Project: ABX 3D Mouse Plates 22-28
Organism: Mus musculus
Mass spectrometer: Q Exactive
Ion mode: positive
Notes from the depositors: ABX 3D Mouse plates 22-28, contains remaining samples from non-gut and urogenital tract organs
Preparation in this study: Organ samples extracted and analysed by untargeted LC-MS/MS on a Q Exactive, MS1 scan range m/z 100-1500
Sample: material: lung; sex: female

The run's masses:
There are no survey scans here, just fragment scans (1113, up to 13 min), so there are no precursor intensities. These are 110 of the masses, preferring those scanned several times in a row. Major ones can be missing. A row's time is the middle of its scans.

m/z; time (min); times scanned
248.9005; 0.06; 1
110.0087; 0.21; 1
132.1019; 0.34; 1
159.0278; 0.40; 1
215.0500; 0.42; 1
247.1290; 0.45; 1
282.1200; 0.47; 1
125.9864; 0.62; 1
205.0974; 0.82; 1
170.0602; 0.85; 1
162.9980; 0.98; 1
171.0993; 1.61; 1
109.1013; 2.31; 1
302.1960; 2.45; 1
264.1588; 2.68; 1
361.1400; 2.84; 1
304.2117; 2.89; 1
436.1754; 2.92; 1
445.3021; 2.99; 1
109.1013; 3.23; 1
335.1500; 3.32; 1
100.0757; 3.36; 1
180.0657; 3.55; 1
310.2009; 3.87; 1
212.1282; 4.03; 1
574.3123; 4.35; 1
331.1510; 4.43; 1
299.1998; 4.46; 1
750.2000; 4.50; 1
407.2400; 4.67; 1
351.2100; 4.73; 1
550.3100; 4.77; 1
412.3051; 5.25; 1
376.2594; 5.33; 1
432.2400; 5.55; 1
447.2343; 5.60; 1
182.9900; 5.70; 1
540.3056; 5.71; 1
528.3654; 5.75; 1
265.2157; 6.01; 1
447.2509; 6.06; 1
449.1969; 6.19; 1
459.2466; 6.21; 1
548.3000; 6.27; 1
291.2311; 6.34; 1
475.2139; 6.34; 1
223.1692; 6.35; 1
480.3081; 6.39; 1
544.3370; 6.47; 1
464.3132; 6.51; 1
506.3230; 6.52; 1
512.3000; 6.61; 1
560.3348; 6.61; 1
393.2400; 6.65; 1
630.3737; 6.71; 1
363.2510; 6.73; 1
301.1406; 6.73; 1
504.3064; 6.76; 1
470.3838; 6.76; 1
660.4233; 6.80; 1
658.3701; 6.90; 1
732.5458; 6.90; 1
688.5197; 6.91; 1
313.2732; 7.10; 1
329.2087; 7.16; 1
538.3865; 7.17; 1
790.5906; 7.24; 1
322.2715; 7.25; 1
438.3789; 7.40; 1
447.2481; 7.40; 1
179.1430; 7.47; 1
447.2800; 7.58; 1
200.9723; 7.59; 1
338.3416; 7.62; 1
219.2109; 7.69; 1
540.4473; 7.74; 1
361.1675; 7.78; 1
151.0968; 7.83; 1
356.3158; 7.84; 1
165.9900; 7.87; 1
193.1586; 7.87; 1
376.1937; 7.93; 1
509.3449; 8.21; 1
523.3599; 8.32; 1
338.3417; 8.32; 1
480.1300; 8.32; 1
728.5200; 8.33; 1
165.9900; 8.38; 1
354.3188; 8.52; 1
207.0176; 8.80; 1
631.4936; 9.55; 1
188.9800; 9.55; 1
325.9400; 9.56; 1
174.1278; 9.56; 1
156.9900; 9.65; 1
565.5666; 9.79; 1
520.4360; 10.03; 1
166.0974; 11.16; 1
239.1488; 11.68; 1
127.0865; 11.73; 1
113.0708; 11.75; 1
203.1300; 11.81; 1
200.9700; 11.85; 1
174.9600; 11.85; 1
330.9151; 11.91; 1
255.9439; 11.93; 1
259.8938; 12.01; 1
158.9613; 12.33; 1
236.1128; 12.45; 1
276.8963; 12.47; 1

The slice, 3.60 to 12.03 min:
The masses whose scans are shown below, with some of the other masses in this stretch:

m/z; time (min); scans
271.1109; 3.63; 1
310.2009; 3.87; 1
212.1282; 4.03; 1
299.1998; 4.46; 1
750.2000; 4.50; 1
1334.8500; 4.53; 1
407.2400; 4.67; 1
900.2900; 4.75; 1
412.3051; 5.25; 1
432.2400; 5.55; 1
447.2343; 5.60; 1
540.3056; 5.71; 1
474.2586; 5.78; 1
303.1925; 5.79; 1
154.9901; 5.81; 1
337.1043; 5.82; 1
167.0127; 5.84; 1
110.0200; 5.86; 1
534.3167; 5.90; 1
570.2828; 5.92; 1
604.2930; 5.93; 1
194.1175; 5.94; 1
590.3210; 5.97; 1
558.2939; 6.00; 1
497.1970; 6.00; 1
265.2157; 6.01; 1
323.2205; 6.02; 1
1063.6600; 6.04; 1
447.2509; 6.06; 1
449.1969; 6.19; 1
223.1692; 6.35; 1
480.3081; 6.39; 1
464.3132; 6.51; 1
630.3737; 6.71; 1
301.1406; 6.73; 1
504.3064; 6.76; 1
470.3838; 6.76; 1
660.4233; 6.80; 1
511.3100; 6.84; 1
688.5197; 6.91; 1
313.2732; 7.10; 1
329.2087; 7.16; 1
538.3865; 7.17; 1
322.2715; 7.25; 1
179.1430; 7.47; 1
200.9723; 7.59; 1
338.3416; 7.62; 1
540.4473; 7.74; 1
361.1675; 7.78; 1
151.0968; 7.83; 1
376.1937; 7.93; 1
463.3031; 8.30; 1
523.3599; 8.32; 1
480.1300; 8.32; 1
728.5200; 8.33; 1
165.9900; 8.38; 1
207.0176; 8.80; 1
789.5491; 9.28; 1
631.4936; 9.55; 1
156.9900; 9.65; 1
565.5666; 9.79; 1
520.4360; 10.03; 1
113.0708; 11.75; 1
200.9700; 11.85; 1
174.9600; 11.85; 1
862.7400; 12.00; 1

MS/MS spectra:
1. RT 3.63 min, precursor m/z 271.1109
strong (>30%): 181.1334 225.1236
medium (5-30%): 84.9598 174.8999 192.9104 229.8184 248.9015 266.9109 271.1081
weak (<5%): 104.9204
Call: Best ion formula, uncertain: C12H19N2O3S+. This ion alone may not settle the call.
Peak assignments: m/z 271.1081 precursor; m/z 225.1236 C11H17N2O3+ (CH2S lost); m/z 181.1334 C10H17N2O+ (C2H2O2S lost)

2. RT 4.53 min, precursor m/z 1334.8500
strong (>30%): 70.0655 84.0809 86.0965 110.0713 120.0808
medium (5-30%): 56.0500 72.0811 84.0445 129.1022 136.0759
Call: By mass alone: 136.0759 C8H10NO+, 129.1022 C6H13N2O+, 120.0808 C8H10N+, 110.0713 C5H8N3+, 86.0965 C5H12N+, 84.0809 C5H10N+, 84.0445 C4H6NO+, 72.0811 C4H10N+, 70.0655 C4H8N+, 56.0500 C3H6N+. Possible markers: 120.0808 (phenylalanine immonium), 110.0713 (histidine immonium), 86.0965 (leucine or isoleucine immonium). No formula scored well. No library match.

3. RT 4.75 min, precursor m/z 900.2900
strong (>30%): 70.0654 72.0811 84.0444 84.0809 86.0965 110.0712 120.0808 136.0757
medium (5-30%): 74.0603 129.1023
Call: By mass alone: 136.0757 C8H10NO+, 129.1023 C6H13N2O+, 120.0808 C8H10N+, 110.0712 C5H8N3+, 86.0965 C5H12N+, 84.0809 C5H10N+, 84.0444 C4H6NO+, 74.0603 C3H8NO+, 72.0811 C4H10N+, 70.0654 C4H8N+. Possible markers: 136.0757 (tyrosine immonium), 120.0808 (phenylalanine immonium), 110.0712 (histidine immonium). No formula scored well. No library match.

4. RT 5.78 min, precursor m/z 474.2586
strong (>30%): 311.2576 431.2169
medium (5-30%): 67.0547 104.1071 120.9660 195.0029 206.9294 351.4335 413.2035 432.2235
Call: Tentatively the lipid LPE 16:1 (C21H42NO7P, [M+Na]+).
Peak assignments: m/z 431.2169 C19H37NaO7P+ (C2H5N lost); m/z 311.2576 C19H35O3+; m/z 195.0029 C3H9NaO6P+; m/z 104.1071 C5H14NO+; m/z 67.0547 C5H7+

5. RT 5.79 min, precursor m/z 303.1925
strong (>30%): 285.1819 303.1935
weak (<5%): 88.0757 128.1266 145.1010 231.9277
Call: Best ion formula, uncertain: C17H28NaO3+.
Peak assignments: m/z 303.1935 precursor; m/z 285.1819 C17H26NaO2+ (H2O lost); m/z 145.1010 C11H13+

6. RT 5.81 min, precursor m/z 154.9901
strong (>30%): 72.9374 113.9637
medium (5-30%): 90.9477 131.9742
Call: Likely inorganic or metal-containing ion.

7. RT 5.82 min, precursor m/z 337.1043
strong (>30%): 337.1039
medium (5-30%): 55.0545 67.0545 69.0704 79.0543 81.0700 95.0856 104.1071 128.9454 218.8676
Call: Best ion formula, uncertain: C18H18NaO5+.
Peak assignments: m/z 337.1039 precursor; m/z 95.0856 C7H11+; m/z 81.0700 C6H9+; m/z 79.0543 C6H7+; m/z 69.0704 C5H9+; m/z 67.0545 C5H7+; m/z 55.0545 C4H7+

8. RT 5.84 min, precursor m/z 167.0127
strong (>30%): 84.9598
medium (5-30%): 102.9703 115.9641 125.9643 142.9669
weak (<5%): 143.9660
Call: Likely inorganic or metal-containing ion.

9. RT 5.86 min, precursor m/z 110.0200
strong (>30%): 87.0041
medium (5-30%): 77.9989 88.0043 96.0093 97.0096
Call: Likely inorganic or metal-containing ion. This scan alone may not settle the call.

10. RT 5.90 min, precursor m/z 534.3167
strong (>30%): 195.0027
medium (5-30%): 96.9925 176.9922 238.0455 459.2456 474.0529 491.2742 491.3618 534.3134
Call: Tentatively the lipid LPC 16:0;O (C24H50NO8P, [M+Na]+). This scan alone may not settle the call.
Peak assignments: m/z 534.3134 precursor; m/z 491.2742 C22H45NaO8P+ (C2H5N lost); m/z 238.0455 C5H14NNaO6P+; m/z 195.0027 C3H9NaO6P+; m/z 176.9922 C3H7NaO5P+; m/z 96.9925 C4HO3+

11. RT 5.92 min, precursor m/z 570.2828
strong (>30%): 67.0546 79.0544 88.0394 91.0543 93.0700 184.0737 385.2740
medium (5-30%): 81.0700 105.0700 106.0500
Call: Probably LPS 22:6, C28H44NO9P, as [M+H]+.
Peak assignments: m/z 385.2740 C25H37O3+; m/z 184.0737 C5H15NO4P+; m/z 106.0500 C3H8NO3+; m/z 105.0700 C8H9+; m/z 93.0700 C7H9+; m/z 91.0543 C7H7+; m/z 88.0394 C3H6NO2+; m/z 81.0700 C6H9+; m/z 79.0544 C6H7+; m/z 67.0546 C5H7+

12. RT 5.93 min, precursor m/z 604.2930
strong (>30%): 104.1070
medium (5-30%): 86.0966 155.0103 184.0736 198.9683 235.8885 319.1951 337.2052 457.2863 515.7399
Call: By mass alone: 104.1070 C5H14NO+, 86.0966 C5H12N+. Possible markers: 104.1070 (choline). No formula scored well. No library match.

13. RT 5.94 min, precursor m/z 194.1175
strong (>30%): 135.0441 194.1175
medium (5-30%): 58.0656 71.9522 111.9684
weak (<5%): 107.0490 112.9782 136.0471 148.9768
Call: C11H16NO2+; most likely C11H16NO2 as [M]+. No structure assigned.
Chance of each structure for C11H16NO2 [M]+: (4-carboxyphenyl)methyl-trimethylazanium, C[N+](C)(C)Cc1ccc(C(=O)O)cc1, p=0.48; (3-carboxyphenyl)methyl-trimethylazanium, C[N+](C)(C)Cc1cccc(C(=O)O)c1, p=0.03; not listed, p=0.49
Peak assignments: m/z 194.1175 precursor; m/z 135.0441 C8H7O2+ (C3H9N lost); m/z 107.0490 C7H7O+ (C4H9NO lost); m/z 58.0656 C3H8N+

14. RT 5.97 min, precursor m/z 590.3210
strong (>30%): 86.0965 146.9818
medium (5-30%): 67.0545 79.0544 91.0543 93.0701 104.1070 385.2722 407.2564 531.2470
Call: Tentatively the lipid LPC 22:6 (C30H50NO7P, [M+Na]+).
Peak assignments: m/z 531.2470 C27H41NaO7P+ (C3H9N lost); m/z 146.9818 C2H5NaO4P+; m/z 104.1070 C5H14NO+; m/z 93.0701 C7H9+; m/z 91.0543 C7H7+; m/z 86.0965 C5H12N+; m/z 79.0544 C6H7+; m/z 67.0545 C5H7+

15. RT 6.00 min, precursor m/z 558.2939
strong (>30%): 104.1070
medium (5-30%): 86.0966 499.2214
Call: Tentatively the lipid LPC 18:2 (C26H50NO7P, [M+K]+).
Peak assignments: m/z 499.2214 C23H41KO7P+ (C3H9N lost); m/z 104.1070 C5H14NO+; m/z 86.0966 C5H12N+

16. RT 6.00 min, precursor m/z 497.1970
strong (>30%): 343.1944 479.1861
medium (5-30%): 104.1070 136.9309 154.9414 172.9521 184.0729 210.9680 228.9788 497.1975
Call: Mass differences fit H2O to 479.1861. By mass alone: 104.1070 C5H14NO+. Possible markers: 104.1070 (choline). Candidate ion formulas, none certain: C25H35Cl2N2O4+ 0.09. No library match.

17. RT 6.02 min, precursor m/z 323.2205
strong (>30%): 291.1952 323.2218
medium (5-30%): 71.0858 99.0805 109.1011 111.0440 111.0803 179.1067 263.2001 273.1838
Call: C19H31O4+; most likely C19H30O4 as [M+H]+. No structure assigned. Class: Fatty Acyls.
Peak assignments: m/z 323.2218 precursor; m/z 291.1952 C18H27O3+ (CH4O lost); m/z 263.2001 C17H27O2+ (C2H4O2 lost); m/z 179.1067 C11H15O2+; m/z 111.0803 C7H11O+; m/z 111.0440 C6H7O2+; m/z 109.1011 C8H13+; m/z 99.0805 C6H11O+; m/z 71.0858 C5H11+

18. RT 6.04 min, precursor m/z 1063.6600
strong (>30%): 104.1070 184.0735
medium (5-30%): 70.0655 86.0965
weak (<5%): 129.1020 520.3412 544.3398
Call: Best ion formula, uncertain: C52H100N2NaO14P2+. What was isolated is the M+2 isotope of that ion.

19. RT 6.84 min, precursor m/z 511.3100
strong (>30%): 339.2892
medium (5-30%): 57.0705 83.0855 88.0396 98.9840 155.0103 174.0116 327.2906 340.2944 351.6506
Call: By mass alone: 88.0396 C3H6NO2+, 83.0855 C6H11+, 57.0705 C4H9+. No formula scored well. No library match.

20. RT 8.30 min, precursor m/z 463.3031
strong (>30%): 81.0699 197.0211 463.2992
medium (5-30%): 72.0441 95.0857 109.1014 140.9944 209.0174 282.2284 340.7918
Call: By mass alone: 109.1014 C8H13+, 95.0857 C7H11+, 81.0699 C6H9+, 72.0441 C3H6NO+. No formula scored well. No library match.

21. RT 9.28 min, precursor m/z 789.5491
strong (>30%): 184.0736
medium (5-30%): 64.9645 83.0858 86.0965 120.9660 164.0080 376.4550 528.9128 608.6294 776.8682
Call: By mass alone: 86.0965 C5H12N+, 83.0858 C6H11+. No formula scored well. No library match.

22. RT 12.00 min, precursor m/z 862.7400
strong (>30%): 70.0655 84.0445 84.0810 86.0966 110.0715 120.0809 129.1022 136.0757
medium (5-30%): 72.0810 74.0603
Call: By mass alone: 136.0757 C8H10NO+, 129.1022 C6H13N2O+, 120.0809 C8H10N+, 110.0715 C5H8N3+, 86.0966 C5H12N+, 84.0810 C5H10N+, 84.0445 C4H6NO+, 74.0603 C3H8NO+, 72.0810 C4H10N+, 70.0655 C4H8N+. Possible markers: 136.0757 (tyrosine immonium), 120.0809 (phenylalanine immonium), 110.0715 (histidine immonium). No formula scored well. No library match.

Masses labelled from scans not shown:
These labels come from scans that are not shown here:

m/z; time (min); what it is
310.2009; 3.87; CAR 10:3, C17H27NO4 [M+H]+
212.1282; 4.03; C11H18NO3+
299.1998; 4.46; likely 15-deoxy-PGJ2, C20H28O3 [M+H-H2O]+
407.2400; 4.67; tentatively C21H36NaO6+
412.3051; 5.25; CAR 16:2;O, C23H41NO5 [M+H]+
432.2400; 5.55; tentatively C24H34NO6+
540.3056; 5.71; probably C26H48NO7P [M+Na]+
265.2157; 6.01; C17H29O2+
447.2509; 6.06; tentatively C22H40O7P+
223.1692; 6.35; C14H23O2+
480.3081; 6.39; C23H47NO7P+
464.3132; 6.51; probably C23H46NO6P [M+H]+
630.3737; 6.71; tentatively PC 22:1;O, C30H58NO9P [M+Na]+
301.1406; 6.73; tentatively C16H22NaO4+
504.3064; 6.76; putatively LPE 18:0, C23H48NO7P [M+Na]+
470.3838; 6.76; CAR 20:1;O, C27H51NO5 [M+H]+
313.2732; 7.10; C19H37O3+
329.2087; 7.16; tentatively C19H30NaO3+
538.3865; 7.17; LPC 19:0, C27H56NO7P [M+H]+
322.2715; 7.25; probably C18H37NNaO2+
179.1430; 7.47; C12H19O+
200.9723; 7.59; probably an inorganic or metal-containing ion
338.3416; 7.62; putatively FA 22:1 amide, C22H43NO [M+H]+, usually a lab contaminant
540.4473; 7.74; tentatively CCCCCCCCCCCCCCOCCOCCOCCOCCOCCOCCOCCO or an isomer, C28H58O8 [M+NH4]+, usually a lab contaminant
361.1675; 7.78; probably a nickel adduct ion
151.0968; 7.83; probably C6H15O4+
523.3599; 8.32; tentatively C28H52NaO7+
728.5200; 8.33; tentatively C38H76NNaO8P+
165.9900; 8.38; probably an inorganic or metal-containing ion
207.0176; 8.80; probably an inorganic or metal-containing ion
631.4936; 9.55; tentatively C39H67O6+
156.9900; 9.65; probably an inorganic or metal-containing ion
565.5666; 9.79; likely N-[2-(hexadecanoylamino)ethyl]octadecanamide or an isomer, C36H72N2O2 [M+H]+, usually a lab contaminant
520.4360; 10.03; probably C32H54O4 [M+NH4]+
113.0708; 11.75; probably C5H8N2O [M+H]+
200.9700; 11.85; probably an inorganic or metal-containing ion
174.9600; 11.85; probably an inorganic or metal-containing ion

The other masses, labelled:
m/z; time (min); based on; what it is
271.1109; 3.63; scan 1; tentatively C12H19N2O3S+
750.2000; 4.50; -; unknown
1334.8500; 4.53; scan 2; unknown
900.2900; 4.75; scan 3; unknown
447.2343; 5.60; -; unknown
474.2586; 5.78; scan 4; tentatively LPE 16:1, C21H42NO7P [M+Na]+
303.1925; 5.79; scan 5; tentatively C17H28NaO3+
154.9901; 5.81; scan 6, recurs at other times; probably an inorganic or metal-containing ion (perhaps background, or a peak's tail)
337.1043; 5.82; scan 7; tentatively C18H18NaO5+
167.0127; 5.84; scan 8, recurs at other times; probably an inorganic or metal-containing ion (perhaps background, or a peak's tail)
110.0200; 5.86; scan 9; probably an inorganic or metal-containing ion
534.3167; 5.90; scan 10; tentatively LPC 16:0;O, C24H50NO8P [M+Na]+
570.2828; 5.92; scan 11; likely LPS 22:6, C28H44NO9P [M+H]+
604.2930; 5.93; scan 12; unknown
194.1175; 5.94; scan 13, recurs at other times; probably C11H16NO2 [M]+ (perhaps background, or a peak's tail)
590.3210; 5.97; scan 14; tentatively LPC 22:6, C30H50NO7P [M+Na]+
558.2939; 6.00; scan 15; tentatively LPC 18:2, C26H50NO7P [M+K]+
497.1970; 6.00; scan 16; unknown
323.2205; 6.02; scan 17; probably C19H30O4 [M+H]+
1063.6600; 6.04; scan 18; perhaps an isotope peak of C52H100N2NaO14P2+
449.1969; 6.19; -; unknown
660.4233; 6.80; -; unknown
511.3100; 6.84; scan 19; unknown
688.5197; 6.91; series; likely a PEG-type polymer or detergent, in a series with steps of C2H4O
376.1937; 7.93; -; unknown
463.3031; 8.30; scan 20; unknown
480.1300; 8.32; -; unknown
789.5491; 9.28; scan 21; unknown
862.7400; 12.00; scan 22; unknown